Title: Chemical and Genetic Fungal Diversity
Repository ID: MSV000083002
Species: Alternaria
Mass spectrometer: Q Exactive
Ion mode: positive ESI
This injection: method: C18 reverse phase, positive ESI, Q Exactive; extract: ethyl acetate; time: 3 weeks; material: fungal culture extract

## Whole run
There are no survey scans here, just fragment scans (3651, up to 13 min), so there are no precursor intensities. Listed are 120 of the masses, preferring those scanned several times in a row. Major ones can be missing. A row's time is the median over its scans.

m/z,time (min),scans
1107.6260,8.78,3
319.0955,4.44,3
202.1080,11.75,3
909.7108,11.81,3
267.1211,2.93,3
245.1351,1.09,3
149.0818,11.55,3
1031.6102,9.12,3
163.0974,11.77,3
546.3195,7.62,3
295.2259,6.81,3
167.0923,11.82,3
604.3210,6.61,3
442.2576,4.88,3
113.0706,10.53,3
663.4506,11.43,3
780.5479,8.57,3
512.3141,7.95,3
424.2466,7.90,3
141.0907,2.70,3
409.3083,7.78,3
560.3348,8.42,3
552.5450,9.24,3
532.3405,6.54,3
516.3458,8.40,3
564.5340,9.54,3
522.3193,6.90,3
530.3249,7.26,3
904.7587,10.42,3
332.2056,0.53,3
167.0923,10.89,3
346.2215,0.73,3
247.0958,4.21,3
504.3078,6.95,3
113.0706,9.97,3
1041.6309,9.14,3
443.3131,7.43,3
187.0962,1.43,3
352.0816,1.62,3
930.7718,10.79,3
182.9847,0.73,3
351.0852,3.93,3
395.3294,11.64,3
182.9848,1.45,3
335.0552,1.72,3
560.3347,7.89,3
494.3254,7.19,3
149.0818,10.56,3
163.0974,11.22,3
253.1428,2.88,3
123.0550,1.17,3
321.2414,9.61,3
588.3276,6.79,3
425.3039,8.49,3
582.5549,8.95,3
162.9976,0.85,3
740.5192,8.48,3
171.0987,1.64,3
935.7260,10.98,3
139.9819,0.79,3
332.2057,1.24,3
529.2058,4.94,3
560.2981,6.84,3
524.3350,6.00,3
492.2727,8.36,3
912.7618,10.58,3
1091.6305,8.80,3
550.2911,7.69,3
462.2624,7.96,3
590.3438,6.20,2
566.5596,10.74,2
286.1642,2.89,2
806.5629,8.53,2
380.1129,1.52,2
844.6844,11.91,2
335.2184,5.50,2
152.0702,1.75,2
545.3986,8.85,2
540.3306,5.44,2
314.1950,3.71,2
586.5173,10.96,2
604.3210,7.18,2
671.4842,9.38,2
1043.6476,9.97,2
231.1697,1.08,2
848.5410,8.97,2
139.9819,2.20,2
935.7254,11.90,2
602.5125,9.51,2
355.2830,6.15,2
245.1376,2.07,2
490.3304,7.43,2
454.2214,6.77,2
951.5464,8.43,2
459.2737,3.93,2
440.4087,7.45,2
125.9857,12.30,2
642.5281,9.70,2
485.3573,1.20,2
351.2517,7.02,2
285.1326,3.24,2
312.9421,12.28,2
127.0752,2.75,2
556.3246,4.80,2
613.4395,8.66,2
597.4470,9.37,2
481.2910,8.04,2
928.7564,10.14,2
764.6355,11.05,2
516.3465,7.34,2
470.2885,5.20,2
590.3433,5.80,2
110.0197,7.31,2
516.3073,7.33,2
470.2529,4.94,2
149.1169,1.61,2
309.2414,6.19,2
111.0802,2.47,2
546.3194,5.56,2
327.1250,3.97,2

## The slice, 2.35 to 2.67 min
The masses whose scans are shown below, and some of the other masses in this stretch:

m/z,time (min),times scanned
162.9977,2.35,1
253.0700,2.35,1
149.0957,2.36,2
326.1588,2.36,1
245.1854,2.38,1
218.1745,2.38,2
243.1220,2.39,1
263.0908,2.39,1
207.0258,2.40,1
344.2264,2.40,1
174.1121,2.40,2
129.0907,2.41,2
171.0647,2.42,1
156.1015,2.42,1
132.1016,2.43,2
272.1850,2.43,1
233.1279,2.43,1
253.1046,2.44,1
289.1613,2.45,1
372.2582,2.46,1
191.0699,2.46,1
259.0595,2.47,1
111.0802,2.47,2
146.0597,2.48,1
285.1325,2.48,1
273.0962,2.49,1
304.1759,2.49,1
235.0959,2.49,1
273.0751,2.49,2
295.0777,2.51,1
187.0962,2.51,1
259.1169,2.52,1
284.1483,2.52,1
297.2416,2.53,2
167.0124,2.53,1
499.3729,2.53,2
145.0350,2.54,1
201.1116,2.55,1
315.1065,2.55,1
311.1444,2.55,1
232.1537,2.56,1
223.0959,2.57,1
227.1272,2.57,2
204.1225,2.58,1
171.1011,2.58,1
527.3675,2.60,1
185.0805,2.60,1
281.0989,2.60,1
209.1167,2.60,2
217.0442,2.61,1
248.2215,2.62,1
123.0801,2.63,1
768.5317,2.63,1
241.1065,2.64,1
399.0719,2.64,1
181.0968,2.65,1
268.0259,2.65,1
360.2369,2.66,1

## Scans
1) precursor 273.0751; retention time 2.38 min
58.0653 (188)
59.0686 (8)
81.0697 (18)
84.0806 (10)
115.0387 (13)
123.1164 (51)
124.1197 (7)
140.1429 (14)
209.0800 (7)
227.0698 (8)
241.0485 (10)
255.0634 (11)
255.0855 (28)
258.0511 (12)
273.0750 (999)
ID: Ion formula probably C15H13O5+.

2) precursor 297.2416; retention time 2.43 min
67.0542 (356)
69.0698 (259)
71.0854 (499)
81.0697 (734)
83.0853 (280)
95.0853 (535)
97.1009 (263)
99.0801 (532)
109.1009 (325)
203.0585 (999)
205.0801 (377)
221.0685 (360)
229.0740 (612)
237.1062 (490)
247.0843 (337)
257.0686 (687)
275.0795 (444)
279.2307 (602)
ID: Ion formula C18H33O3+; adduct and structure open.
Fragment ions: 67.0542: C5H7+ | 69.0698: C5H9+ | 71.0854: C5H11+ | 81.0697: C6H9+ | 83.0853: C6H11+ | 95.0853: C7H11+ | 97.1009: C7H13+ | 99.0801: C6H11O+ | 109.1009: C8H13+ | 279.2307: C18H31O2+

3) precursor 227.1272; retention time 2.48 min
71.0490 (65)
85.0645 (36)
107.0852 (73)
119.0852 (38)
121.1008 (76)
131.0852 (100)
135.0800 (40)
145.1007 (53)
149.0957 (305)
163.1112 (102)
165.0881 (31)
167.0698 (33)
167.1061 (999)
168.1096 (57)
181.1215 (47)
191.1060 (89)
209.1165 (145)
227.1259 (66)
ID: Likely formula C12H18O4 ([M+H]+, ion C12H19O4+).
Fragment ions: 71.0490: C4H7O+ | 107.0852: C8H11+ | 131.0852: C10H11+ | 135.0800: C9H11O+ | 145.1007: C11H13+ | 149.0957: C10H13O+ | 163.1112: C11H15O+ | 167.1061: C10H15O2+ | 181.1215: C11H17O2+ | 191.1060: C12H15O2+ | 209.1165: C12H17O3+ | 227.1259: precursor

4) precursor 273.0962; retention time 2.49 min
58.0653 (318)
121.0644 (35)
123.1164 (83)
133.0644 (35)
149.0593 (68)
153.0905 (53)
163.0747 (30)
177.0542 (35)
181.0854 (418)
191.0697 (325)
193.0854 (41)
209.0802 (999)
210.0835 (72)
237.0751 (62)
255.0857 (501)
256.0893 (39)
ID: Likely formula C12H16O7 ([M+H]+, ion C12H17O7+).
Fragment ions: 123.1164: C9H15+ | 149.0593: C9H9O2+ | 153.0905: C9H13O2+ | 181.0854: C10H13O3+ | 191.0697: C11H11O3+ | 193.0854: C11H13O3+ | 209.0802: C11H13O4+ | 237.0751: C12H13O5+ | 255.0857: C12H15O6+

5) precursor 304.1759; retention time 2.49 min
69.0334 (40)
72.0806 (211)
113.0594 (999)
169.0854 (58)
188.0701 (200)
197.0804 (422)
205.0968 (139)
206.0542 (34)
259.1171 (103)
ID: Ion formula C14H26NO6+; adduct and structure open.
Fragment ions: 69.0334: C4H5O+ | 113.0594: C6H9O2+ | 169.0854: C9H13O3+ | 188.0701: C11H10NO2+ | 259.1171: C12H19O6+

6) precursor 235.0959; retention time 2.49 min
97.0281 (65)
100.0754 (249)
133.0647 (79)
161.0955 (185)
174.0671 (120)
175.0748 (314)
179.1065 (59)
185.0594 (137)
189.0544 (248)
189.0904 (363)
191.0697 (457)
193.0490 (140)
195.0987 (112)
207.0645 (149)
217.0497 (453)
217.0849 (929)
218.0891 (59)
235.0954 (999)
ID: Likely formula C13H14O4 ([M+H]+, ion C13H15O4+).
Fragment ions: 97.0281: C5H5O2+ | 133.0647: C9H9O+ | 161.0955: C11H13O+ | 174.0671: C11H10O2+• | 175.0748: C11H11O2+ | 179.1065: C11H15O2+ | 185.0594: C12H9O2+ | 189.0544: C11H9O3+ | 189.0904: C12H13O2+ | 191.0697: C11H11O3+ | 193.0490: C10H9O4+ | 207.0645: C11H11O4+ | 217.0849: C13H13O3+ | 235.0954: precursor

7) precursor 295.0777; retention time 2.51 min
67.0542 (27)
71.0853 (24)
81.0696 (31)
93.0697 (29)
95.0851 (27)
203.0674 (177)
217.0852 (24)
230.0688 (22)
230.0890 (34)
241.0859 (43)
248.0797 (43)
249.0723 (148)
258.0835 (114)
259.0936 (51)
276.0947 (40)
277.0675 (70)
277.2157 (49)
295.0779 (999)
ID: Elutes with scan 4, and the two masses fit one molecule, C12H16O7, as [M+H]+ there and [M+Na]+ here. So this ion is probably C12H16NaO7+.
Fragment ions: 67.0542: C5H7+ | 71.0853: C5H11+ | 81.0696: C6H9+ | 93.0697: C7H9+ | 95.0851: C7H11+ | 203.0674: C10H12NaO3+ | 249.0723: C11H14NaO5+ | 277.0675: C12H14NaO6+ | 295.0779: precursor

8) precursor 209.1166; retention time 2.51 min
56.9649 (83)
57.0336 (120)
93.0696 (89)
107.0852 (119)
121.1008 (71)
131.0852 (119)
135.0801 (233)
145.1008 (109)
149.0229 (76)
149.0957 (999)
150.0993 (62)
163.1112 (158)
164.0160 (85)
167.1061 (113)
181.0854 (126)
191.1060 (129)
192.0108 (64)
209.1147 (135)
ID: Ion formula C12H17O3+; adduct and structure open.
Fragment ions: 57.0336: C3H5O+ | 93.0696: C7H9+ | 107.0852: C8H11+ | 131.0852: C10H11+ | 135.0801: C9H11O+ | 145.1008: C11H13+ | 149.0957: C10H13O+ | 163.1112: C11H15O+ | 167.1061: C10H15O2+ | 181.0854: C10H13O3+ | 191.1060: C12H15O2+ | 209.1147: precursor

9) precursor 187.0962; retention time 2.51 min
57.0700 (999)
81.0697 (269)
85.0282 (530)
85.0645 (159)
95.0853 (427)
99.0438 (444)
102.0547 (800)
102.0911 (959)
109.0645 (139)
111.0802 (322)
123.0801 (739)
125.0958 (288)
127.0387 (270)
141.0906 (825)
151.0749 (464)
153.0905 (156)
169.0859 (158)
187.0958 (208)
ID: Ion formula C9H15O4+; adduct and structure open.
Fragment ions: 57.0700: C4H9+ | 81.0697: C6H9+ | 85.0282: C4H5O2+ | 85.0645: C5H9O+ | 95.0853: C7H11+ | 99.0438: C5H7O2+ | 109.0645: C7H9O+ | 111.0802: C7H11O+ | 123.0801: C8H11O+ | 125.0958: C8H13O+ | 127.0387: C6H7O3+ | 141.0906: C8H13O2+ | 151.0749: C9H11O2+ | 169.0859: C9H13O3+ | 187.0958: precursor

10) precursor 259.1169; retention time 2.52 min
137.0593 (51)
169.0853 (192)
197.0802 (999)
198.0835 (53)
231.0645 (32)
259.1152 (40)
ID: Ion formula probably C12H19O6+.
Fragment ions: 137.0593: C8H9O2+ | 169.0853: C9H13O3+ | 197.0802: C10H13O4+ | 259.1152: precursor

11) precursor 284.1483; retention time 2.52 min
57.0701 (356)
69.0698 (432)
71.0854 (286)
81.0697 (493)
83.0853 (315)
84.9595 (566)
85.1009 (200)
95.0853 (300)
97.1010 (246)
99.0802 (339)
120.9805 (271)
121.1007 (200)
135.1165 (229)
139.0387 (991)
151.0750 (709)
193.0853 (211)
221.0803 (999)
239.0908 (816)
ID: Likely formula C14H18O5 ([M+NH4]+, ion C14H22NO5+).
Fragment ions: 57.0701: C4H9+ | 69.0698: C5H9+ | 71.0854: C5H11+ | 81.0697: C6H9+ | 83.0853: C6H11+ | 85.1009: C6H13+ | 95.0853: C7H11+ | 97.1010: C7H13+ | 99.0802: C6H11O+ | 135.1165: C10H15+ | 139.0387: C7H7O3+ | 151.0750: C9H11O2+ | 193.0853: C11H13O3+ | 221.0803: C12H13O4+ | 239.0908: C12H15O5+

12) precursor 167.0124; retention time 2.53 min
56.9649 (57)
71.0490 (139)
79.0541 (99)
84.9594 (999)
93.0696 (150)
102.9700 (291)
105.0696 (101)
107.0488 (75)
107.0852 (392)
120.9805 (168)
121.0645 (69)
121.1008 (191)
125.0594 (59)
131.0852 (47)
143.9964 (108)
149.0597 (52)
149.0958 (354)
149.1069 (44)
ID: Reads as inorganic or metal-containing ion. A better scan would help confirm this.

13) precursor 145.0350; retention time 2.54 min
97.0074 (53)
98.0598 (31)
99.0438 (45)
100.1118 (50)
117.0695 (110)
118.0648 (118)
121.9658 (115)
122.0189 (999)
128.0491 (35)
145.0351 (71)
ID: Not annotated.

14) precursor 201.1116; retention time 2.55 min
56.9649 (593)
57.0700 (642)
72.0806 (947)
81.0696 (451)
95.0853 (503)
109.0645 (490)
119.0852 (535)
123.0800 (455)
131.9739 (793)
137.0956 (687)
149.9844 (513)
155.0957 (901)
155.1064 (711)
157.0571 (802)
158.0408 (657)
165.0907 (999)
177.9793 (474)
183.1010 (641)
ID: Likely formula C10H16O4 ([M+H]+, ion C10H17O4+).

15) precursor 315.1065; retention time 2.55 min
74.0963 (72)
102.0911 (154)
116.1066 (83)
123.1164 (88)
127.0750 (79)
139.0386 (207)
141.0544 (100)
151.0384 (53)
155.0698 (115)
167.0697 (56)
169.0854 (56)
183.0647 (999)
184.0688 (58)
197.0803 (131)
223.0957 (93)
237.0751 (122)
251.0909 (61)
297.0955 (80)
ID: Likely formula C14H18O8 ([M+H]+, ion C14H19O8+).
Fragment ions: 123.1164: C9H15+ | 127.0750: C7H11O2+ | 139.0386: C7H7O3+ | 141.0544: C7H9O3+ | 151.0384: C8H7O3+ | 155.0698: C8H11O3+ | 167.0697: C9H11O3+ | 169.0854: C9H13O3+ | 183.0647: C9H11O4+ | 197.0803: C10H13O4+ | 223.0957: C12H15O4+ | 237.0751: C12H13O5+ | 251.0909: C13H15O5+ | 297.0955: C14H17O7+

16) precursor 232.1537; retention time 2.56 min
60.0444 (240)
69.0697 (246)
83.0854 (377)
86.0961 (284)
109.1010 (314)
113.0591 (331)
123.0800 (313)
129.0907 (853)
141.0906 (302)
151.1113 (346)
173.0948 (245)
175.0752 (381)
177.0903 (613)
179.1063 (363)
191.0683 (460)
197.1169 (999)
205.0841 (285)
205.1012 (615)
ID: Ion formula probably C11H22NO4+.
Fragment ions: 69.0697: C5H9+ | 83.0854: C6H11+ | 109.1010: C8H13+ | 113.0591: C6H9O2+ | 123.0800: C8H11O+ | 129.0907: C7H13O2+ | 141.0906: C8H13O2+ | 151.1113: C10H15O+ | 179.1063: C11H15O2+ | 197.1169: C11H17O3+

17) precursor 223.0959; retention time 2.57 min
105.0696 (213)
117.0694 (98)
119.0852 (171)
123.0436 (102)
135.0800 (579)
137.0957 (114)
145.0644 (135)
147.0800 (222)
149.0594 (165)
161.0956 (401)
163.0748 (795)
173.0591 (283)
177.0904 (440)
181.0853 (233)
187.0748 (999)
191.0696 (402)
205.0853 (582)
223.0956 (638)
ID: Likely formula C12H14O4 ([M+H]+, ion C12H15O4+).
Fragment ions: 105.0696: C8H9+ | 117.0694: C9H9+ | 119.0852: C9H11+ | 123.0436: C7H7O2+ | 135.0800: C9H11O+ | 137.0957: C9H13O+ | 145.0644: C10H9O+ | 147.0800: C10H11O+ | 149.0594: C9H9O2+ | 161.0956: C11H13O+ | 163.0748: C10H11O2+ | 173.0591: C11H9O2+ | 177.0904: C11H13O2+ | 181.0853: C10H13O3+ | 187.0748: C12H11O2+ | 191.0696: C11H11O3+ | 205.0853: C12H13O3+ | 223.0956: precursor

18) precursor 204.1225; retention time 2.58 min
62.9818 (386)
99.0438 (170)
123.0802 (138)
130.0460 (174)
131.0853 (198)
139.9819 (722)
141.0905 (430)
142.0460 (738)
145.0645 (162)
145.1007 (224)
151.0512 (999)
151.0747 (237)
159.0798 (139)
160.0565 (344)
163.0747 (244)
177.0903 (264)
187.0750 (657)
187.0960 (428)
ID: Likely formula C9H14O4 ([M+NH4]+, ion C9H18NO4+). Some main peaks are unassigned, so the spectrum may be mixed.

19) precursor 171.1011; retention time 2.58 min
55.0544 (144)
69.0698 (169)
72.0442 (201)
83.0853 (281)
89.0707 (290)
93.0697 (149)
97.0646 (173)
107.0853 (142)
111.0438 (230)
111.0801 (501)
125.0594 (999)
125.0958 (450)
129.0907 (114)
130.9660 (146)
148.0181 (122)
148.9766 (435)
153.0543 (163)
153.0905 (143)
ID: Ion formula C9H15O3+; adduct and structure open.
Fragment ions: 55.0544: C4H7+ | 69.0698: C5H9+ | 83.0853: C6H11+ | 93.0697: C7H9+ | 97.0646: C6H9O+ | 107.0853: C8H11+ | 111.0438: C6H7O2+ | 111.0801: C7H11O+ | 125.0594: C7H9O2+ | 125.0958: C8H13O+ | 129.0907: C7H13O2+ | 153.0905: C9H13O2+

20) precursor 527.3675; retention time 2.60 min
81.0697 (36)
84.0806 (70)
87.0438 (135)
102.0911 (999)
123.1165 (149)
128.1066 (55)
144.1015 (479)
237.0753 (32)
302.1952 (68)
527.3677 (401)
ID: Likely formula C28H50N2O7 ([M+H]+, ion C28H51N2O7+).
Fragment ions: 84.0806: C5H10N+ | 87.0438: C4H7O2+ | 102.0911: C5H12NO+ | 123.1165: C9H15+ | 128.1066: C7H14NO+ | 144.1015: C7H14NO2+ | 302.1952: C15H28NO5+ | 527.3677: precursor
Ranked candidates for C28H50N2O7 [M+H]+: CC(=O)OCCN1C(C)(C)CC(OC(=O)CCC(=O)OC2CC(C)(C)N(CCO)C(C)(C)C2)CC1(C)C (in silico) 13% | something else 87%

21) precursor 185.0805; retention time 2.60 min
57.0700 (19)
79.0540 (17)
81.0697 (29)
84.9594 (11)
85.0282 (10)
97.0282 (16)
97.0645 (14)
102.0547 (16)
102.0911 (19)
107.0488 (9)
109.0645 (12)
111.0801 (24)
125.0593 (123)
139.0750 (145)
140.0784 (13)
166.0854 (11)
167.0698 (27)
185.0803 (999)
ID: Likely formula C9H12O4 ([M+H]+, ion C9H13O4+).
Fragment ions: 57.0700: C4H9+ | 79.0540: C6H7+ | 81.0697: C6H9+ | 85.0282: C4H5O2+ | 97.0282: C5H5O2+ | 97.0645: C6H9O+ | 107.0488: C7H7O+ | 109.0645: C7H9O+ | 111.0801: C7H11O+ | 125.0593: C7H9O2+ | 139.0750: C8H11O2+ | 167.0698: C9H11O3+ | 185.0803: precursor

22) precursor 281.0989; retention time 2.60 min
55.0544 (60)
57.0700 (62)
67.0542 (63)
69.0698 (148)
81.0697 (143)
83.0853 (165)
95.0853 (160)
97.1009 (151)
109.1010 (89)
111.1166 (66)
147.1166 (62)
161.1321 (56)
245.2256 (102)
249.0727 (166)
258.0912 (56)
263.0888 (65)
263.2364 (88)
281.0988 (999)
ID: Likely formula C12H18O6 ([M+Na]+, ion C12H18NaO6+).
Fragment ions: 55.0544: C4H7+ | 57.0700: C4H9+ | 67.0542: C5H7+ | 69.0698: C5H9+ | 81.0697: C6H9+ | 83.0853: C6H11+ | 95.0853: C7H11+ | 97.1009: C7H13+ | 109.1010: C8H13+ | 111.1166: C8H15+ | 249.0727: C11H14NaO5+ | 263.0888: C12H16NaO5+ | 281.0988: precursor

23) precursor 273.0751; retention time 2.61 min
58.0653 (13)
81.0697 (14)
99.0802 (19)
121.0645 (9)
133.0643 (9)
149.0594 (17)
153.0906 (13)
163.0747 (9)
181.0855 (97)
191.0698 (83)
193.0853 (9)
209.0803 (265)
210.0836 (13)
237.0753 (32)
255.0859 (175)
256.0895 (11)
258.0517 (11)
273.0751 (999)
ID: Likely formula C15H12O5 ([M+H]+, ion C15H13O5+).

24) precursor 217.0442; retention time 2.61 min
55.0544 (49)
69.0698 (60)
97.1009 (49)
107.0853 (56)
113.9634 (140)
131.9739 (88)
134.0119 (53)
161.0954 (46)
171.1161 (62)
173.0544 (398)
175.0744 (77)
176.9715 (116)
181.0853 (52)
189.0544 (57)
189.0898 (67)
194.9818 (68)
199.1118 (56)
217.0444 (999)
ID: Mass differences fit CO2 to 173.0544.

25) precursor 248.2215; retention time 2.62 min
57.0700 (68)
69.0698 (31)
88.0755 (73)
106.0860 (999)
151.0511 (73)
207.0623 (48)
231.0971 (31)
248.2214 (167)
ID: Likely formula C13H29NO3 ([M+H]+, ion C13H30NO3+).
Fragment ions: 57.0700: C4H9+ | 88.0755: C4H10NO+ | 106.0860: C4H12NO2+ | 248.2214: precursor

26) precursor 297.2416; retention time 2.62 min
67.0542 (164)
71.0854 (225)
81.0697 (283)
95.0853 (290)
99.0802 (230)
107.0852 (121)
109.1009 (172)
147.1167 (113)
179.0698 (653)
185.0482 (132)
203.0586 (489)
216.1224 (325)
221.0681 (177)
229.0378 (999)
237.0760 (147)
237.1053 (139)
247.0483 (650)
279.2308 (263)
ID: Likely formula C18H32O3 ([M+H]+, ion C18H33O3+). Some main peaks are unassigned, so the spectrum may be mixed.

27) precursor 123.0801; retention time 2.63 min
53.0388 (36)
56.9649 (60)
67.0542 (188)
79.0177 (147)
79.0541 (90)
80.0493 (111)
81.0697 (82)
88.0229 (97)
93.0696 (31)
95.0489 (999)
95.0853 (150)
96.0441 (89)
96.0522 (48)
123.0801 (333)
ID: Likely formula C8H10O ([M+H]+, ion C8H11O+).
Fragment ions: 67.0542: C5H7+ | 79.0177: C5H3O+ | 79.0541: C6H7+ | 81.0697: C6H9+ | 95.0489: C6H7O+ | 95.0853: C7H11+ | 123.0801: precursor

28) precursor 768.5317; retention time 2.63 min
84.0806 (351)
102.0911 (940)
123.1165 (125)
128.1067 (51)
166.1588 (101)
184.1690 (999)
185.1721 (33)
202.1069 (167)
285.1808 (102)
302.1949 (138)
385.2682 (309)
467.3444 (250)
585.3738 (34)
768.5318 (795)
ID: Small ions: 166.1588 C11H20N+, 128.1067 C7H14NO+, 123.1165 C9H15+, 102.0911 C5H12NO+, 84.0806 C5H10N+. Possible markers: 84.0806 (lysine or pipecolate immonium).

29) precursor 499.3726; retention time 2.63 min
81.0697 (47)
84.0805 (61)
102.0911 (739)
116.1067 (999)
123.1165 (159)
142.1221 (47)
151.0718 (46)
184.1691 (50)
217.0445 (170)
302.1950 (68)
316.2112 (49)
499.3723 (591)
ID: Likely formula C27H50N2O6 ([M+H]+, ion C27H51N2O6+).
Fragment ions: 81.0697: C6H9+ | 84.0805: C5H10N+ | 102.0911: C5H12NO+ | 116.1067: C6H14NO+ | 123.1165: C9H15+ | 142.1221: C8H16NO+ | 151.0718: C4H11N2O4+ | 184.1691: C11H22NO+ | 217.0445: C7H9N2O6+ | 302.1950: C15H28NO5+ | 316.2112: C16H30NO5+ | 499.3723: precursor

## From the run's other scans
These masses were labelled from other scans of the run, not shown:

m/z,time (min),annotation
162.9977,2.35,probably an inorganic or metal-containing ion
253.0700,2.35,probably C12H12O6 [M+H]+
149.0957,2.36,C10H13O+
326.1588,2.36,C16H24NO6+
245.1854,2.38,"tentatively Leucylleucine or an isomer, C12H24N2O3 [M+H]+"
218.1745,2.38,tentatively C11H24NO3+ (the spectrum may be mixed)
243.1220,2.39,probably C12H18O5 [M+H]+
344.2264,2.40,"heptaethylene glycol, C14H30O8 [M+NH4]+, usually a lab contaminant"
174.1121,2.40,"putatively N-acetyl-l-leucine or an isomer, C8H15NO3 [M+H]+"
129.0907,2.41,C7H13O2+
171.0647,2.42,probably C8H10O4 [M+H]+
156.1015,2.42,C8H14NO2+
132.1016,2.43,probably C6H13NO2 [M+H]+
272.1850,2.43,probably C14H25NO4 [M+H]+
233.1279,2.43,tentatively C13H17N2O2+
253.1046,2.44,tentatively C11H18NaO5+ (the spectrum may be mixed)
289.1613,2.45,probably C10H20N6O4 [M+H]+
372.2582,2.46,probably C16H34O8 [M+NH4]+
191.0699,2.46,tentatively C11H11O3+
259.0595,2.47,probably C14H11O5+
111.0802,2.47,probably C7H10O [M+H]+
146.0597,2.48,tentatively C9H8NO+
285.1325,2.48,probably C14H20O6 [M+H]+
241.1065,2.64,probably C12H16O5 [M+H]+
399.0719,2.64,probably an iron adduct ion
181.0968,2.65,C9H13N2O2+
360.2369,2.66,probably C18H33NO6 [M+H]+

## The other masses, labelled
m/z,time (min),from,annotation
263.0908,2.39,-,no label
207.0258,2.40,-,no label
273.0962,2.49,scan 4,probably C12H16O7 [M+H]+
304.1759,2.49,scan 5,C14H26NO6+
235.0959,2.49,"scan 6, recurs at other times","probably C13H14O4 [M+H]+ (perhaps background, or a peak's tail)"
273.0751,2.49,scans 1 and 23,probably C15H12O5 [M+H]+
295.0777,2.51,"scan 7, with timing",probably [M+Na]+ of the molecule that gives 273.0962 (C12H16O7)
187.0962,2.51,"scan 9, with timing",probably [M+H]+ of the molecule that gives 204.1225 (C9H14O4)
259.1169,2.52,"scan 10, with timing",probably [M+H]+ of the molecule that gives 281.0989 (C12H18O6)
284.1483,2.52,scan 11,probably C14H18O5 [M+NH4]+
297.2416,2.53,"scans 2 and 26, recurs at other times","probably C18H32O3 [M+H]+ (the spectrum may be mixed) (perhaps background, or a peak's tail)"
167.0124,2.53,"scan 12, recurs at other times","probably an inorganic or metal-containing ion (perhaps background, or a peak's tail)"
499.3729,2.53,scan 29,probably C27H50N2O6 [M+H]+
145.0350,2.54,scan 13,no label
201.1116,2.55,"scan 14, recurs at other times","probably C10H16O4 [M+H]+ (perhaps background, or a peak's tail)"
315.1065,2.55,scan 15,probably C14H18O8 [M+H]+
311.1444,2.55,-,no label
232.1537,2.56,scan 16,tentatively C11H22NO4+
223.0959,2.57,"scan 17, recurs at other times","probably C12H14O4 [M+H]+ (perhaps background, or a peak's tail)"
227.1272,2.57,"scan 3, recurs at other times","probably C12H18O4 [M+H]+ (perhaps background, or a peak's tail)"
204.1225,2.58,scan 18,probably C9H14O4 [M+NH4]+ (the spectrum may be mixed)
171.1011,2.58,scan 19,C9H15O3+
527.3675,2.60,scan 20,probably C28H50N2O7 [M+H]+
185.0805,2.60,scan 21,probably C9H12O4 [M+H]+
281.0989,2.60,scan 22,probably C12H18O6 [M+Na]+
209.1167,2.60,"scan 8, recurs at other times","C12H17O3+ (perhaps background, or a peak's tail)"
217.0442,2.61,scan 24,no label
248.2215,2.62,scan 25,probably C13H29NO3 [M+H]+
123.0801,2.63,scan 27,probably C8H10O [M+H]+
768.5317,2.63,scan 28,no label
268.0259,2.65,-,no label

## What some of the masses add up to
- At 2.49 min, 2 masses probably come from one molecule, C12H16O7: 273.0962 [M+H]+ and 295.0777 [M+Na]+.
- At 2.58 min, 2 masses probably come from one molecule, C9H14O4: 204.1225 [M+NH4]+ and 187.0962 [M+H]+.
- At 2.60 min, 2 masses probably come from one molecule, C12H18O6: 281.0989 [M+Na]+ and 259.1169 [M+H]+.